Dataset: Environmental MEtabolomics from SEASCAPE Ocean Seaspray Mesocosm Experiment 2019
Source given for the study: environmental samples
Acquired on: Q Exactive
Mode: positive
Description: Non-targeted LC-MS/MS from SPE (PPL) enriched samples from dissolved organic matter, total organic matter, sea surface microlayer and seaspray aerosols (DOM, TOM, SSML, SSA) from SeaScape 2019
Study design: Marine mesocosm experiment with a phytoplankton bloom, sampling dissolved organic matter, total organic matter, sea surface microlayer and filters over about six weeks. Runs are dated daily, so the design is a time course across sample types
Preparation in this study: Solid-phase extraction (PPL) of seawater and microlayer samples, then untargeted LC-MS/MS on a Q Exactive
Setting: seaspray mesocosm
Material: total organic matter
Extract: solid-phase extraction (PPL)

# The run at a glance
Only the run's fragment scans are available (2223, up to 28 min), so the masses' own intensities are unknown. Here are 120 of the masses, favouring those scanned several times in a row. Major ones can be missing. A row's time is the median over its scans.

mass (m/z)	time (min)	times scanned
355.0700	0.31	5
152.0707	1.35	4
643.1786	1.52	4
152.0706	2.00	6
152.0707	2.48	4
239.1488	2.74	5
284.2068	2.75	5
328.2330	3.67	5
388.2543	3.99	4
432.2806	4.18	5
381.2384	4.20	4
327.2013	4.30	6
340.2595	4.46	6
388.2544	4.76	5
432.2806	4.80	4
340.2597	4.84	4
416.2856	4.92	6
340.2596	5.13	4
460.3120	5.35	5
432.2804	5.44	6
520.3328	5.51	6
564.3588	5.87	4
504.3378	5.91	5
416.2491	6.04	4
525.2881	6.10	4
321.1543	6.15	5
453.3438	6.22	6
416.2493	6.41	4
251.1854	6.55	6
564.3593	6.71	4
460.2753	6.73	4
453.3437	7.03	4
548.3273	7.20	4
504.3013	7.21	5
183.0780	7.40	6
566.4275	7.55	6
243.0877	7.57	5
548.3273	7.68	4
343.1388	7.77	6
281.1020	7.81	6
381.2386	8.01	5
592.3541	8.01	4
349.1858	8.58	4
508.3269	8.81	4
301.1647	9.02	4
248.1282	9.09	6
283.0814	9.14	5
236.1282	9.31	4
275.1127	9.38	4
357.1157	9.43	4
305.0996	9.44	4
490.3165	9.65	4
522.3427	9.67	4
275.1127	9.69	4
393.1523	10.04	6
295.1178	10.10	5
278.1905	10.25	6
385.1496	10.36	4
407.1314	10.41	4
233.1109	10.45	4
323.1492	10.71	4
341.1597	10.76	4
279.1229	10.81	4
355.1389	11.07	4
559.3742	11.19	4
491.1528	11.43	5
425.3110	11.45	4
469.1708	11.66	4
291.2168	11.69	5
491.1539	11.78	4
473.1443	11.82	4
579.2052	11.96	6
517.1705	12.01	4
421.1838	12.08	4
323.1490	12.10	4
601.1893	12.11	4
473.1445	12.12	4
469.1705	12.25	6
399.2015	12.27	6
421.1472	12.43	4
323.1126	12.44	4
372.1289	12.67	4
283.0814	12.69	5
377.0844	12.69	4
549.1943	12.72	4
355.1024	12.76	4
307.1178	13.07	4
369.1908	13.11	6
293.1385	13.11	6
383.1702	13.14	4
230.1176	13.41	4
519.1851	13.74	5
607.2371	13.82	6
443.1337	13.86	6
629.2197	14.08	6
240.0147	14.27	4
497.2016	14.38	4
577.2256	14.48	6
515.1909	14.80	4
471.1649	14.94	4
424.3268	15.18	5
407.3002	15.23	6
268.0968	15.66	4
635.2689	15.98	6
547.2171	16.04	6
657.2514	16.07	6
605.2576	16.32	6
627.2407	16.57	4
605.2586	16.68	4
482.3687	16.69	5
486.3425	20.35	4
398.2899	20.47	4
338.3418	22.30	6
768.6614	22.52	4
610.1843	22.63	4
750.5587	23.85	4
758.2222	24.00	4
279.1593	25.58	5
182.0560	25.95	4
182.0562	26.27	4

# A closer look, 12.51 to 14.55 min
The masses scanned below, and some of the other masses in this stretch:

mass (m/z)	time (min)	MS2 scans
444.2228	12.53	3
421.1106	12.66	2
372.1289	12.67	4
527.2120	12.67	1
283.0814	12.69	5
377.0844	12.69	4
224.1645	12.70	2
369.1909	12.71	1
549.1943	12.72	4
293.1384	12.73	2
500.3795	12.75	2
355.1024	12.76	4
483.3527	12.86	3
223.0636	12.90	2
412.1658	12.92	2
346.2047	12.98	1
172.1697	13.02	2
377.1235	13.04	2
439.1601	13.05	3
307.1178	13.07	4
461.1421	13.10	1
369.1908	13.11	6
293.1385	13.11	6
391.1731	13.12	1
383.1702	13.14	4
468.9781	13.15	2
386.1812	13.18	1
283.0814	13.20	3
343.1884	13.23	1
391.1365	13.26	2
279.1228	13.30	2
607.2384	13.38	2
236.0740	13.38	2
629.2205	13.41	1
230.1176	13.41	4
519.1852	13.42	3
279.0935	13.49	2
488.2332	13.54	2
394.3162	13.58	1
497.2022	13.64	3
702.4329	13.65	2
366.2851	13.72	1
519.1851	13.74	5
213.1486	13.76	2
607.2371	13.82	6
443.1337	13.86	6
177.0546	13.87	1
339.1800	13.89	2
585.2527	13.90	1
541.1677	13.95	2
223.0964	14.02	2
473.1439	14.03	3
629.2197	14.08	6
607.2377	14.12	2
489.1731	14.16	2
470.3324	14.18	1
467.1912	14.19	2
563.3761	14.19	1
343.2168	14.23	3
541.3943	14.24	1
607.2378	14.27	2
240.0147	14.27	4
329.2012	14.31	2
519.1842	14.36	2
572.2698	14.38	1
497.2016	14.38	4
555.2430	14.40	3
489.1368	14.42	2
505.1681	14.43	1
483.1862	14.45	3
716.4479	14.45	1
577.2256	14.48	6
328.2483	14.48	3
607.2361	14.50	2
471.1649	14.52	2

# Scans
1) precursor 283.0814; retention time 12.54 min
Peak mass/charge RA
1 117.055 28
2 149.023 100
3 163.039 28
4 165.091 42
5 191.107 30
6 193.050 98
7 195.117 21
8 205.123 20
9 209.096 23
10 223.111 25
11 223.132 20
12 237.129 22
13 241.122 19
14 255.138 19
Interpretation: C13H15O7+; most likely C13H14O7 as [M+H]+. No structure assigned.
Peak formulas, by exact mass: m/z 193.050 C10H9O4+ loss of C3H6O3 | m/z 165.091 C10H13O2+ | m/z 163.039 C9H7O3+ | m/z 149.023 C8H5O3+ | m/z 117.055 C5H9O3+

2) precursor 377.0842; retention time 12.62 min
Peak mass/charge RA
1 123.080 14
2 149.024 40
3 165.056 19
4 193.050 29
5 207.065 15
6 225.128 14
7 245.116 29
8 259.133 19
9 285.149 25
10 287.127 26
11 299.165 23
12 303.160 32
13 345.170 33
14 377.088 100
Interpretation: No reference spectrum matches. No formula scored well. Fragments with one fitting formula: 123.080 C8H11O+.

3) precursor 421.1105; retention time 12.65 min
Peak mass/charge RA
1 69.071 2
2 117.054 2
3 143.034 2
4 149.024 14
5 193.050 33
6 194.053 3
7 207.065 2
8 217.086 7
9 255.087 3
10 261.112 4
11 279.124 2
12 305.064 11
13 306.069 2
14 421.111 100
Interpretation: C18H22NaO10+; most likely C18H22O10 as [M+Na]+. No structure assigned. This ion alone may not settle the call.
Peak formulas, by exact mass: m/z 421.111 precursor | m/z 305.064 C13H14NaO7+ | m/z 261.112 C15H17O4+ | m/z 255.087 C12H15O6+ | m/z 217.086 C13H13O3+ | m/z 207.065 C11H11O4+ | m/z 193.050 C10H9O4+ | m/z 149.024 C8H5O3+ | m/z 143.034 C6H7O4+ | m/z 117.054 C5H9O3+ | m/z 69.071 C5H9+

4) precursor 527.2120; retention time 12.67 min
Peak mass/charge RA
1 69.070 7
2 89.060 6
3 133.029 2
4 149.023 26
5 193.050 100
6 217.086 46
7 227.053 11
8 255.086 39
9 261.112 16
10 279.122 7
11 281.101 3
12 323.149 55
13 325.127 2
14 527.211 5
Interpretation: Tentative composition C25H35O12+. This ion alone may not settle the call.
Peak formulas, by exact mass: m/z 527.211 precursor | m/z 323.149 C17H23O6+ | m/z 279.122 C15H19O5+ | m/z 261.112 C15H17O4+ | m/z 255.086 C12H15O6+ | m/z 217.086 C13H13O3+ | m/z 193.050 C10H9O4+ | m/z 149.023 C8H5O3+ | m/z 89.060 C4H9O2+ | m/z 69.070 C5H9+

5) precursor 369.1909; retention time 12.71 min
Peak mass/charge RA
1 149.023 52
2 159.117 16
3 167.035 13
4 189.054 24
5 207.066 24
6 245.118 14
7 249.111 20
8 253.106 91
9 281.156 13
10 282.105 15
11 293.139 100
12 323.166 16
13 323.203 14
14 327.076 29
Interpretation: C19H29O7+; most likely C19H28O7 as [M+H]+. No structure assigned.
Peak formulas, by exact mass: m/z 293.139 C16H21O5+ loss of C3H8O2 | m/z 207.066 C11H11O4+ | m/z 189.054 C11H9O3+ | m/z 167.035 C8H7O4+ | m/z 159.117 C12H15+ | m/z 149.023 C8H5O3+

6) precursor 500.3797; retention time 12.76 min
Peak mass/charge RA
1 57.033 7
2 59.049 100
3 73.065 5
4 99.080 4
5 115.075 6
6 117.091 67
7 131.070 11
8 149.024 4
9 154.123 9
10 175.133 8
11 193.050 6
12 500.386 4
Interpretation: Likely PPG (8), CC(O)COC(C)COC(C)COC(C)COC(C)COC(C)COC(C)COC(C)CO (C24H50O9, [M+NH4]+).
Candidates for C24H50O9 [M+NH4]+, with the chance of each: PPG (8), CC(O)COC(C)COC(C)COC(C)COC(C)COC(C)COC(C)COC(C)CO (71%) | CC(O)COC(C)COC(C)COC(C)COCC(C)OCC(C)OCC(C)OCC(C)O (6%) | something else (23%)
Peak formulas, by exact mass: m/z 175.133 C9H19O3+ | m/z 154.123 C9H16NO+ | m/z 131.070 C6H11O3+ | m/z 117.091 C6H13O2+ | m/z 115.075 C6H11O2+ | m/z 99.080 C6H11O+ | m/z 73.065 C4H9O+ | m/z 59.049 C3H7O+ | m/z 57.033 C3H5O+

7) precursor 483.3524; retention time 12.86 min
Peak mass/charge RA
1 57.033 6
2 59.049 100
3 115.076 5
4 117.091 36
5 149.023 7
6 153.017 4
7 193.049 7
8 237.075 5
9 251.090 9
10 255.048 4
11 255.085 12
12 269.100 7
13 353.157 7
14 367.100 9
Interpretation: Likely PPG (8), CC(O)COC(C)COC(C)COC(C)COC(C)COC(C)COC(C)COC(C)CO (C24H50O9, [M+H]+).
Candidates for C24H50O9 [M+H]+, with the chance of each: PPG (8), CC(O)COC(C)COC(C)COC(C)COC(C)COC(C)COC(C)COC(C)CO (79%) | CC(O)COC(C)COC(C)COC(C)COCC(C)OCC(C)OCC(C)OCC(C)O (4%) | something else (17%)
Peak formulas, by exact mass: m/z 149.023 C8H5O3+ | m/z 117.091 C6H13O2+ | m/z 115.076 C6H11O2+ | m/z 59.049 C3H7O+ | m/z 57.033 C3H5O+

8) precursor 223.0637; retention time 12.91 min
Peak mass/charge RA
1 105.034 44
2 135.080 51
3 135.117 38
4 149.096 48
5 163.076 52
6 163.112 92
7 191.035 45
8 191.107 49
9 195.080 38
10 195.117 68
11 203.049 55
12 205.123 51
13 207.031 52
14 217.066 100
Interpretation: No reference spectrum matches. No formula scored well. Fragments with one fitting formula: 135.080 C9H11O+.

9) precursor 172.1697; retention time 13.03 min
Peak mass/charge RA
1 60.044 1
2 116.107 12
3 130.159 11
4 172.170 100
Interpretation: Likely N,N-Dibutylacetamide, CCCCN(CCCC)C(C)=O (C10H21NO, [M+H]+).
Candidates for C10H21NO [M+H]+, with the chance of each: N,N-Dibutylacetamide, CCCCN(CCCC)C(C)=O (71%) | something else (29%)
Peak formulas, by exact mass: m/z 172.170 precursor | m/z 130.159 C8H20N+ loss of C2H2O | m/z 116.107 C6H14NO+ (*N(CCCC)C(C)=O) | m/z 60.044 C2H6NO+

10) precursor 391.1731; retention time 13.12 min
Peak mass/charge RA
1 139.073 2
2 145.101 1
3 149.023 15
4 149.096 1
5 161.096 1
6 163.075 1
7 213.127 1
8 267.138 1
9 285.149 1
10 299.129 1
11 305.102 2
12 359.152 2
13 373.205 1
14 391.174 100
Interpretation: Tentative composition C19H28NaO7+.
Peak formulas, by exact mass: m/z 391.174 precursor | m/z 267.138 C18H19O2+ | m/z 213.127 C15H17O+ | m/z 163.075 C10H11O2+ | m/z 161.096 C11H13O+ | m/z 149.096 C10H13O+ | m/z 149.023 C8H5O3+ | m/z 145.101 C11H13+ | m/z 139.073 C6H12NaO2+

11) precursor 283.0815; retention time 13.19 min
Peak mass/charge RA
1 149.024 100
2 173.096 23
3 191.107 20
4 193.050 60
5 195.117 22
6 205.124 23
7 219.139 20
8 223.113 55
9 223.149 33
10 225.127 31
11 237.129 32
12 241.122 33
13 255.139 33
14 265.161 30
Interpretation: C13H15O7+; most likely C13H14O7 as [M+H]+. No structure assigned.

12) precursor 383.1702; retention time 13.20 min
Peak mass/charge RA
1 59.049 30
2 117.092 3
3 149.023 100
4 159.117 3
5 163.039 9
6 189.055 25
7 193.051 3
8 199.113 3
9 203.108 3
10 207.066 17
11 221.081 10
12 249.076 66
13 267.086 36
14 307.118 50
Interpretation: C19H27O8+; most likely C19H26O8 as [M+H]+. No structure assigned.
Peak formulas, by exact mass: m/z 307.118 C16H19O6+ loss of C3H8O2 | m/z 267.086 C13H15O6+ | m/z 249.076 C13H13O5+ | m/z 221.081 C12H13O4+ | m/z 207.066 C11H11O4+ | m/z 189.055 C11H9O3+ | m/z 163.039 C9H7O3+ | m/z 149.023 C8H5O3+ | m/z 59.049 C3H7O+

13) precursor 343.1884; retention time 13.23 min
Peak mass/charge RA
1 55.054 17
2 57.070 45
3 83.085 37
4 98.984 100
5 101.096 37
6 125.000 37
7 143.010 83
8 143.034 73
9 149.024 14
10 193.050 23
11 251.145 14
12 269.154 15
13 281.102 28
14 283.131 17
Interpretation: [M+H]+ of C14H31O7P; a weak lead is bis(2-butoxyethyl) 2-hydroxyethyl phosphate, CCCCOCCOP(=O)(OCCO)OCCOCCCC or something close to it. This scan alone may not settle the call.
Candidates for C14H31O7P [M+H]+, with the chance of each: bis(2-butoxyethyl) 2-hydroxyethyl phosphate, CCCCOCCOP(=O)(OCCO)OCCOCCCC (18%) | CCCCOCCOCCOP(=O)(O)OCCOCCCC (in silico) (3%) | something else (79%)
Peak formulas, by exact mass: m/z 283.131 C11H24O6P+ loss of C3H8O | m/z 143.034 C6H7O4+ | m/z 143.010 C2H8O5P+ | m/z 125.000 C2H6O4P+ | m/z 101.096 C6H13O+ | m/z 98.984 H4O4P+ | m/z 83.085 C6H11+ | m/z 57.070 C4H9+ | m/z 55.054 C4H7+

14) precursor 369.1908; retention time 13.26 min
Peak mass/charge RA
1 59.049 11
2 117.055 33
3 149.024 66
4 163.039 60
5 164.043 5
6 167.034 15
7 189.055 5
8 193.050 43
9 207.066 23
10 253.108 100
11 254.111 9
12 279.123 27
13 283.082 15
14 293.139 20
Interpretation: C19H29O7+; most likely C19H28O7 as [M+H]+. No structure assigned.
Peak formulas, by exact mass: m/z 293.139 C16H21O5+ loss of C3H8O2 | m/z 283.082 C13H15O7+ loss of C6H14 | m/z 279.123 C15H19O5+ loss of C4H10O2 | m/z 253.108 C13H17O5+ | m/z 207.066 C11H11O4+ | m/z 193.050 C10H9O4+ | m/z 189.055 C11H9O3+ | m/z 167.034 C8H7O4+ | m/z 163.039 C9H7O3+ | m/z 149.024 C8H5O3+ | m/z 117.055 C5H9O3+ | m/z 59.049 C3H7O+

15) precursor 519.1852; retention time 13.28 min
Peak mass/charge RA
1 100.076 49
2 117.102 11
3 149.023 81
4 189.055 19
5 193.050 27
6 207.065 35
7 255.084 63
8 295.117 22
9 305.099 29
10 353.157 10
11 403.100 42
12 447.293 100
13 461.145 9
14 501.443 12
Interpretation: Tentative composition C24H32NaO11+. This scan alone may not settle the call.
Peak formulas, by exact mass: m/z 403.100 C18H20NaO9+ | m/z 353.157 C16H26NaO7+ | m/z 305.099 C14H18NaO6+ | m/z 295.117 C15H19O6+ | m/z 255.084 C10H16NaO6+ | m/z 207.065 C11H11O4+ | m/z 193.050 C10H9O4+ | m/z 189.055 C11H9O3+ | m/z 149.023 C8H5O3+

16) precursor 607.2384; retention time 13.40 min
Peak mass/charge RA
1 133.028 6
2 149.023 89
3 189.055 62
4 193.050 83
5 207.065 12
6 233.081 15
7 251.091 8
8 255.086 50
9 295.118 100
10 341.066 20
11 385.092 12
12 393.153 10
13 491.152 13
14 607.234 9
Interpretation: Tentative composition C28H40NaO13+. This scan alone may not settle the call.
Peak formulas, by exact mass: m/z 607.234 precursor | m/z 491.152 C22H28NaO11+ | m/z 393.153 C20H25O8+ | m/z 295.118 C15H19O6+ | m/z 255.086 C12H15O6+ | m/z 251.091 C13H15O5+ | m/z 233.081 C13H13O4+ | m/z 207.065 C11H11O4+ | m/z 193.050 C10H9O4+ | m/z 189.055 C11H9O3+ | m/z 149.023 C8H5O3+ | m/z 133.028 C8H5O2+

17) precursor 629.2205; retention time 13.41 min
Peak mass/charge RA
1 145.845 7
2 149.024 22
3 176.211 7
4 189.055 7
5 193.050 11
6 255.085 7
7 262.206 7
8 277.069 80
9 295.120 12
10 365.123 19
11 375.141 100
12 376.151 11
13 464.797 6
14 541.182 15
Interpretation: C30H38NaO13+; most likely C30H38O13 as [M+Na]+. No structure assigned.
Peak formulas, by exact mass: m/z 376.151 C20H24O7+• | m/z 375.141 C18H24NaO7+ | m/z 365.123 C18H21O8+ | m/z 277.069 C12H14NaO6+ | m/z 193.050 C10H9O4+ | m/z 189.055 C11H9O3+ | m/z 149.024 C8H5O3+

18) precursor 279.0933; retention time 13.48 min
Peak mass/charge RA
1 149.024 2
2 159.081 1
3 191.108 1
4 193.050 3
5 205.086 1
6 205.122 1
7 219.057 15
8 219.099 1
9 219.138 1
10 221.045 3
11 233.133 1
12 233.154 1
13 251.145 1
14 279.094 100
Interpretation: The ion is C18H16OP+.

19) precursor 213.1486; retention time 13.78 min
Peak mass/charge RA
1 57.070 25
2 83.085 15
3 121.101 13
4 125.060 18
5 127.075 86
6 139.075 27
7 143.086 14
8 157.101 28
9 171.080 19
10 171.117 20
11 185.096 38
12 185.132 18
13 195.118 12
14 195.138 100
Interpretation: C12H21O3+; most likely C12H20O3 as [M+H]+. No structure assigned.
Peak formulas, by exact mass: m/z 195.138 C12H19O2+ loss of H2O | m/z 143.086 C11H11+ | m/z 139.075 C8H11O2+ loss of C4H10O | m/z 127.075 C7H11O2+ loss of C5H10O | m/z 125.060 C7H9O2+ loss of C5H12O | m/z 121.101 C9H13+ loss of C3H8O3 | m/z 83.085 C6H11+ | m/z 57.070 C4H9+

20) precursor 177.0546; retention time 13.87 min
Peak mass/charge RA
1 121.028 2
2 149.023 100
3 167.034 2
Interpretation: Tentatively Monoethyl phthalate, CCOC(=O)c1ccccc1C(=O)O (C10H10O4, [M+H-H2O]+).
Candidates for C10H10O4 [M+H-H2O]+, with the chance of each: Monoethyl phthalate, CCOC(=O)c1ccccc1C(=O)O (63%) | something else (37%)
Peak formulas, by exact mass: m/z 149.023 C8H5O3+ loss of C2H4

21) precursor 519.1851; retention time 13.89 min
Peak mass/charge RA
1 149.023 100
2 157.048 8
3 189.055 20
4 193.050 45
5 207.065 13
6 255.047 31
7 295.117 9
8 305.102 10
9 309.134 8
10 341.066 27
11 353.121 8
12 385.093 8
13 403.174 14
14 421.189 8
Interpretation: Tentative composition C26H31O11+.
Peak formulas, by exact mass: m/z 403.174 C22H27O7+ | m/z 385.093 C20H17O8+ | m/z 341.066 C18H13O7+ | m/z 305.102 C16H17O6+ | m/z 295.117 C15H19O6+ | m/z 207.065 C11H11O4+ | m/z 193.050 C10H9O4+ | m/z 189.055 C11H9O3+ | m/z 149.023 C8H5O3+

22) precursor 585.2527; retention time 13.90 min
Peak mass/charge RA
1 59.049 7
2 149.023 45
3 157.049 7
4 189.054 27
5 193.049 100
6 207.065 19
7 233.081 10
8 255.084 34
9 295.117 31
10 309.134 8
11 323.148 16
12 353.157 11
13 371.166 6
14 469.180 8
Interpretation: Tentative composition C28H41O13+. This ion alone may not settle the call.
Peak formulas, by exact mass: m/z 323.148 C17H23O6+ | m/z 309.134 C16H21O6+ | m/z 295.117 C15H19O6+ | m/z 233.081 C13H13O4+ | m/z 207.065 C11H11O4+ | m/z 193.049 C10H9O4+ | m/z 189.054 C11H9O3+ | m/z 157.049 C7H9O4+ | m/z 149.023 C8H5O3+ | m/z 59.049 C3H7O+

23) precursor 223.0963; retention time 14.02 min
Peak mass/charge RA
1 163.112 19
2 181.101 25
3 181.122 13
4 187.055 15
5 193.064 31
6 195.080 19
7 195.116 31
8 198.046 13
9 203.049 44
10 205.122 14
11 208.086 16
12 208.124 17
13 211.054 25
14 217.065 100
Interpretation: The ion is C12H15O4+. This scan alone may not settle the call.

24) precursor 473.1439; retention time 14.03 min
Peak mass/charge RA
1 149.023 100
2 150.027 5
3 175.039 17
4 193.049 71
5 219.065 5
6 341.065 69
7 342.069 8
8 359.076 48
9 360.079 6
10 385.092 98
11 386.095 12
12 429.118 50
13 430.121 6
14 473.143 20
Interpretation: [M+H]+ of C24H24O10; a weak lead is O=C1OCCOCCOC(=O)c2cccc(c2)C(=O)OCCOCCOC(=O)c2cccc1c2 or something close to it.
Peak formulas, by exact mass: m/z 473.143 precursor | m/z 429.118 C22H21O9+ loss of C2H4O | m/z 385.092 C20H17O8+ loss of C4H8O2 | m/z 359.076 C18H15O8+ | m/z 341.065 C18H13O7+ | m/z 219.065 C12H11O4+ | m/z 193.049 C10H9O4+ | m/z 175.039 C10H7O3+ | m/z 149.023 C8H5O3+

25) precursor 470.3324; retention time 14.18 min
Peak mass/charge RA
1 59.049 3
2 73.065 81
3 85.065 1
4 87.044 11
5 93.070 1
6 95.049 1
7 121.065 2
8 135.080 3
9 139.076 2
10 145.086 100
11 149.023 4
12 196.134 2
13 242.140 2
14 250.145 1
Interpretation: C22H48NO9+; most likely C22H44O9 as [M+NH4]+. No structure assigned.
Peak formulas, by exact mass: m/z 149.023 C8H5O3+ | m/z 145.086 C7H13O3+ | m/z 87.044 C4H7O2+ | m/z 73.065 C4H9O+

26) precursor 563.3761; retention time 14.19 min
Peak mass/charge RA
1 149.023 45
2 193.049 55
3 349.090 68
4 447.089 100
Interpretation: Tentative composition C27H56NaO10+. This ion alone may not settle the call.

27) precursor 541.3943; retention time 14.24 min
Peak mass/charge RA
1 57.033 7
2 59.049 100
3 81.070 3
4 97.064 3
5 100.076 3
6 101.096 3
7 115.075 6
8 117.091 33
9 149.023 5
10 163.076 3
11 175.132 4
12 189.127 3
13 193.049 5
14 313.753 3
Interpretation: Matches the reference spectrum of PPG (9). Formula C27H56O10, ion [M+H]+, structure CC(O)COC(C)COC(C)COC(C)COC(C)COC(C)COC(C)COC(C)COC(C)CO.
Peak formulas, by exact mass: m/z 175.132 C9H19O3+ | m/z 117.091 C6H13O2+ | m/z 115.075 C6H11O2+ | m/z 101.096 C6H13O+ | m/z 59.049 C3H7O+ | m/z 57.033 C3H5O+

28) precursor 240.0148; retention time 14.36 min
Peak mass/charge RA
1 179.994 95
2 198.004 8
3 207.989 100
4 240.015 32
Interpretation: Likely methyl 2-(1,3-benzothiazol-2-ylsulfanyl)acetate, COC(=O)CSc1nc2ccccc2s1 (C10H9NO2S2, [M+H]+).
Candidates for C10H9NO2S2 [M+H]+, with the chance of each: methyl 2-(1,3-benzothiazol-2-ylsulfanyl)acetate, COC(=O)CSc1nc2ccccc2s1 (80%) | something else (20%)
Peak formulas, by exact mass: m/z 240.015 precursor | m/z 207.989 C9H6NOS2+ loss of CH4O | m/z 198.004 C8H8NOS2+ loss of C2H2O | m/z 179.994 C8H6NS2+ (*CSc1nc2ccccc2s1)

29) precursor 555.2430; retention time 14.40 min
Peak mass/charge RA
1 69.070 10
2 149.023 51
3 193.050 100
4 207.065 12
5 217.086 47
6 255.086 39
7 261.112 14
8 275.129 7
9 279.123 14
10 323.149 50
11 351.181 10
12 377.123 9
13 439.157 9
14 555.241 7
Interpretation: Tentative composition C27H39O12+.
Peak formulas, by exact mass: m/z 555.241 precursor | m/z 377.123 C19H21O8+ | m/z 351.181 C19H27O6+ | m/z 323.149 C17H23O6+ | m/z 279.123 C15H19O5+ | m/z 275.129 C16H19O4+ | m/z 261.112 C15H17O4+ | m/z 255.086 C12H15O6+ | m/z 217.086 C13H13O3+ | m/z 207.065 C11H11O4+ | m/z 193.050 C10H9O4+ | m/z 149.023 C8H5O3+ | m/z 69.070 C5H9+

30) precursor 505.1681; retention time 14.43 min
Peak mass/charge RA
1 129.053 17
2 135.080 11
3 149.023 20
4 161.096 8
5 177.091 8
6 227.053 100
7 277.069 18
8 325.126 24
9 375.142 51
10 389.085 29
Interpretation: C23H30NaO11+; most likely C23H30O11 as [M+Na]+. No structure assigned.
Peak formulas, by exact mass: m/z 389.085 C17H18NaO9+ | m/z 375.142 C18H24NaO7+ | m/z 325.126 C14H22NaO7+ | m/z 277.069 C12H14NaO6+ | m/z 227.053 C8H12NaO6+ | m/z 177.091 C11H13O2+ | m/z 161.096 C11H13O+ | m/z 149.023 C8H5O3+ | m/z 135.080 C9H11O+ | m/z 129.053 C4H10NaO3+

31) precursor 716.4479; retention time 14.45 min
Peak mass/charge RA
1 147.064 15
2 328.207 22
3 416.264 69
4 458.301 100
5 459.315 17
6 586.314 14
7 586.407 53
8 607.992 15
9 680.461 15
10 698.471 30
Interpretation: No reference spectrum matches. Ranked ion formulas (unconfirmed): C39H62N3O9+ 0.11.

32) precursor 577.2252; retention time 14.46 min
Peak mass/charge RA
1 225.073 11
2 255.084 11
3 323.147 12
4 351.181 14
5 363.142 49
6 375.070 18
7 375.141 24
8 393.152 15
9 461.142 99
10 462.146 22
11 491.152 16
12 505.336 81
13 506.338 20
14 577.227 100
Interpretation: C27H38NaO12+; most likely C27H38O12 as [M+Na]+. No structure assigned.
Peak formulas, by exact mass: m/z 577.227 precursor | m/z 491.152 C22H28NaO11+ loss of C5H10O | m/z 461.142 C21H26NaO10+ | m/z 393.152 C18H26NaO8+ | m/z 375.141 C18H24NaO7+ | m/z 363.142 C17H24NaO7+ | m/z 351.181 C19H27O6+ | m/z 323.147 C15H24NaO6+ | m/z 255.084 C10H16NaO6+ | m/z 225.073 C9H14NaO5+

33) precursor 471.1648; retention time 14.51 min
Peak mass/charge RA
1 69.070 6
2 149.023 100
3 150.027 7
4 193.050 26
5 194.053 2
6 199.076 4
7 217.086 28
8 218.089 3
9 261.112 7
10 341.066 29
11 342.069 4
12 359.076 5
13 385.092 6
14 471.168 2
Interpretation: Tentative composition C25H27O9+. This ion alone may not settle the call.
Peak formulas, by exact mass: m/z 471.168 precursor | m/z 385.092 C20H17O8+ loss of C5H10O | m/z 359.076 C18H15O8+ | m/z 341.066 C18H13O7+ | m/z 261.112 C15H17O4+ | m/z 217.086 C13H13O3+ | m/z 199.076 C13H11O2+ | m/z 193.050 C10H9O4+ | m/z 149.023 C8H5O3+ | m/z 69.070 C5H9+

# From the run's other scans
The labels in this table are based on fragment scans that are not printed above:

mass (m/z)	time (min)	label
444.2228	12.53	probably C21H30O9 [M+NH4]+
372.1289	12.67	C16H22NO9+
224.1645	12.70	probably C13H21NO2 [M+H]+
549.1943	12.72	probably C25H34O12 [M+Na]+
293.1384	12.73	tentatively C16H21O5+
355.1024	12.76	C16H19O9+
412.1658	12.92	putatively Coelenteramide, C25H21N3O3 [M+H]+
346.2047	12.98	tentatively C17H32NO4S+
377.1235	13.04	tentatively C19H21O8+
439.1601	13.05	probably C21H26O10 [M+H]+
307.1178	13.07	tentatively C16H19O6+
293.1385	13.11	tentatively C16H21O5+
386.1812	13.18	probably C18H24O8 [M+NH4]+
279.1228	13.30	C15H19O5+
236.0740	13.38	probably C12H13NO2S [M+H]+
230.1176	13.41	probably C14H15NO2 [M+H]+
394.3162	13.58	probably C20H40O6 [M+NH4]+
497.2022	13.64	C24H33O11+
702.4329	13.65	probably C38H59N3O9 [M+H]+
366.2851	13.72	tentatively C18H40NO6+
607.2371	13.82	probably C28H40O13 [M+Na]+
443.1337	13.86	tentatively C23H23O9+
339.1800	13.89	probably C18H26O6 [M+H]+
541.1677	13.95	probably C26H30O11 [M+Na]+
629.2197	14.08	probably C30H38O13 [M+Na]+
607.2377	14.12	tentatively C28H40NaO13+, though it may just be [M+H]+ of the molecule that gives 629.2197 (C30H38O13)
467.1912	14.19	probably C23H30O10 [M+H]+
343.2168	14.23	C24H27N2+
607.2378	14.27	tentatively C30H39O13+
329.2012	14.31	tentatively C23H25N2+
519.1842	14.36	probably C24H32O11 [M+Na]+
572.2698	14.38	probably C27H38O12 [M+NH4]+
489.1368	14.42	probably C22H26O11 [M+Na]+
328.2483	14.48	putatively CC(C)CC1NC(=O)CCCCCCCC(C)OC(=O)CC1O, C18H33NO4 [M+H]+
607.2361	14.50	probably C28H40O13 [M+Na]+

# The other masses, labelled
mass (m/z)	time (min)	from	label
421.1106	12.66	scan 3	probably C18H22O10 [M+Na]+
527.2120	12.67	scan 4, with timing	probably [M+H]+ of the molecule that gives 549.1943 (C25H34O12)
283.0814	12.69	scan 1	probably C13H14O7 [M+H]+
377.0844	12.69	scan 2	unknown
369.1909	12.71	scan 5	probably C19H28O7 [M+H]+
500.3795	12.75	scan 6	likely PPG (8), C24H50O9 [M+NH4]+, usually a lab contaminant
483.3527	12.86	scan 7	likely PPG (8), C24H50O9 [M+H]+, usually a lab contaminant
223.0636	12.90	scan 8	unknown
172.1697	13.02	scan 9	likely N,N-Dibutylacetamide, C10H21NO [M+H]+, usually a lab contaminant
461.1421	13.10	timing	probably [M+Na]+ of the molecule that gives 439.1601 (C21H26O10)
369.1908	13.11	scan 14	probably C19H28O7 [M+H]+
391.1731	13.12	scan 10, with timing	probably [M+Na]+ of the molecule that gives 369.1908 (C19H28O7)
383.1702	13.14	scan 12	probably C19H26O8 [M+H]+
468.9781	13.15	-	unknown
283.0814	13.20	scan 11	probably C13H14O7 [M+H]+
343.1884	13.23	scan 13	tentatively bis(2-butoxyethyl) 2-hydroxyethyl phosphate or an isomer, C14H31O7P [M+H]+, usually a lab contaminant
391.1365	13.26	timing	probably [M+Na]+ of the molecule that gives 386.1812 (C18H24O8)
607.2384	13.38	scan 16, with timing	tentatively C28H40NaO13+, though it may just be [M+H]+ of the molecule that gives 629.2205 (C30H38O13)
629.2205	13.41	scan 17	probably C30H38O13 [M+Na]+
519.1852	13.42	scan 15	tentatively C24H32NaO11+
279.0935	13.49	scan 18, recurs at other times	probably C18H16OP+ (perhaps background, or a peak's tail)
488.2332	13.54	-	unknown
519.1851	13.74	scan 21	tentatively C26H31O11+
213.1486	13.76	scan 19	probably C12H20O3 [M+H]+
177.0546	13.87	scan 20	tentatively Monoethyl phthalate, C10H10O4 [M+H-H2O]+, usually a lab contaminant
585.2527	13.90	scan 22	tentatively C28H41O13+
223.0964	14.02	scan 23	probably C12H15O4+
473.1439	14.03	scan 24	tentatively O=C1OCCOCCOC(=O)c2cccc(c2)C(=O)OCCOCCOC(=O)c2cccc1c2 or an isomer, C24H24O10 [M+H]+, usually a lab contaminant
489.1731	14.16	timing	probably [M+Na]+ of the molecule that gives 467.1912 (C23H30O10)
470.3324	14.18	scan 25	probably C22H44O9 [M+NH4]+
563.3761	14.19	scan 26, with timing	probably [M+Na]+ of the molecule that gives 541.3943 (putatively PPG (9)), usually a lab contaminant
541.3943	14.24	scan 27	putatively PPG (9), C27H56O10 [M+H]+, usually a lab contaminant
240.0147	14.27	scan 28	likely methyl 2-(1,3-benzothiazol-2-ylsulfanyl)acetate, C10H9NO2S2 [M+H]+, usually a lab contaminant
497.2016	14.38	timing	probably [M+H]+ of the molecule that gives 519.1842 (C24H32O11)
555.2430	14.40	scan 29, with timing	probably [M+H]+ of the molecule that gives 577.2256 (C27H38O12)
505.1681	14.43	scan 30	probably C23H30O11 [M+Na]+
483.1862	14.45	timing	probably [M+H]+ of the molecule that gives 505.1681 (C23H30O11)
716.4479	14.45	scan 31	unknown
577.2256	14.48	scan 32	probably C27H38O12 [M+Na]+
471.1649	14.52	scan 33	tentatively C25H27O9+

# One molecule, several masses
- At 12.72 min, 2 masses probably come from one molecule, C25H34O12: 549.1943 [M+Na]+ and 527.2120 [M+H]+.
- At 13.05 min, 2 masses probably come from one molecule, C21H26O10: 439.1601 [M+H]+ and 461.1421 [M+Na]+.
- At 13.11 min, 2 masses probably come from one molecule, C19H28O7: 369.1908 [M+H]+ and 391.1731 [M+Na]+.
- At 13.18 min, 2 masses probably come from one molecule, C18H24O8: 386.1812 [M+NH4]+ and 391.1365 [M+Na]+.
- At 14.19 min, 2 masses probably come from one molecule, C23H30O10: 467.1912 [M+H]+ and 489.1731 [M+Na]+.
- At 14.24 min, 2 masses probably come from one molecule, putatively PPG (9) (C27H56O10), usually a lab contaminant: 541.3943 [M+H]+ and 563.3761 [M+Na]+.
- At 14.36 min, 2 masses probably come from one molecule, C24H32O11: 519.1842 [M+Na]+ and 497.2016 [M+H]+.
- At 14.43 min, 2 masses probably come from one molecule, C23H30O11: 505.1681 [M+Na]+ and 483.1862 [M+H]+.
- At 14.48 min, 2 masses probably come from one molecule, C27H38O12: 577.2256 [M+Na]+ and 555.2430 [M+H]+.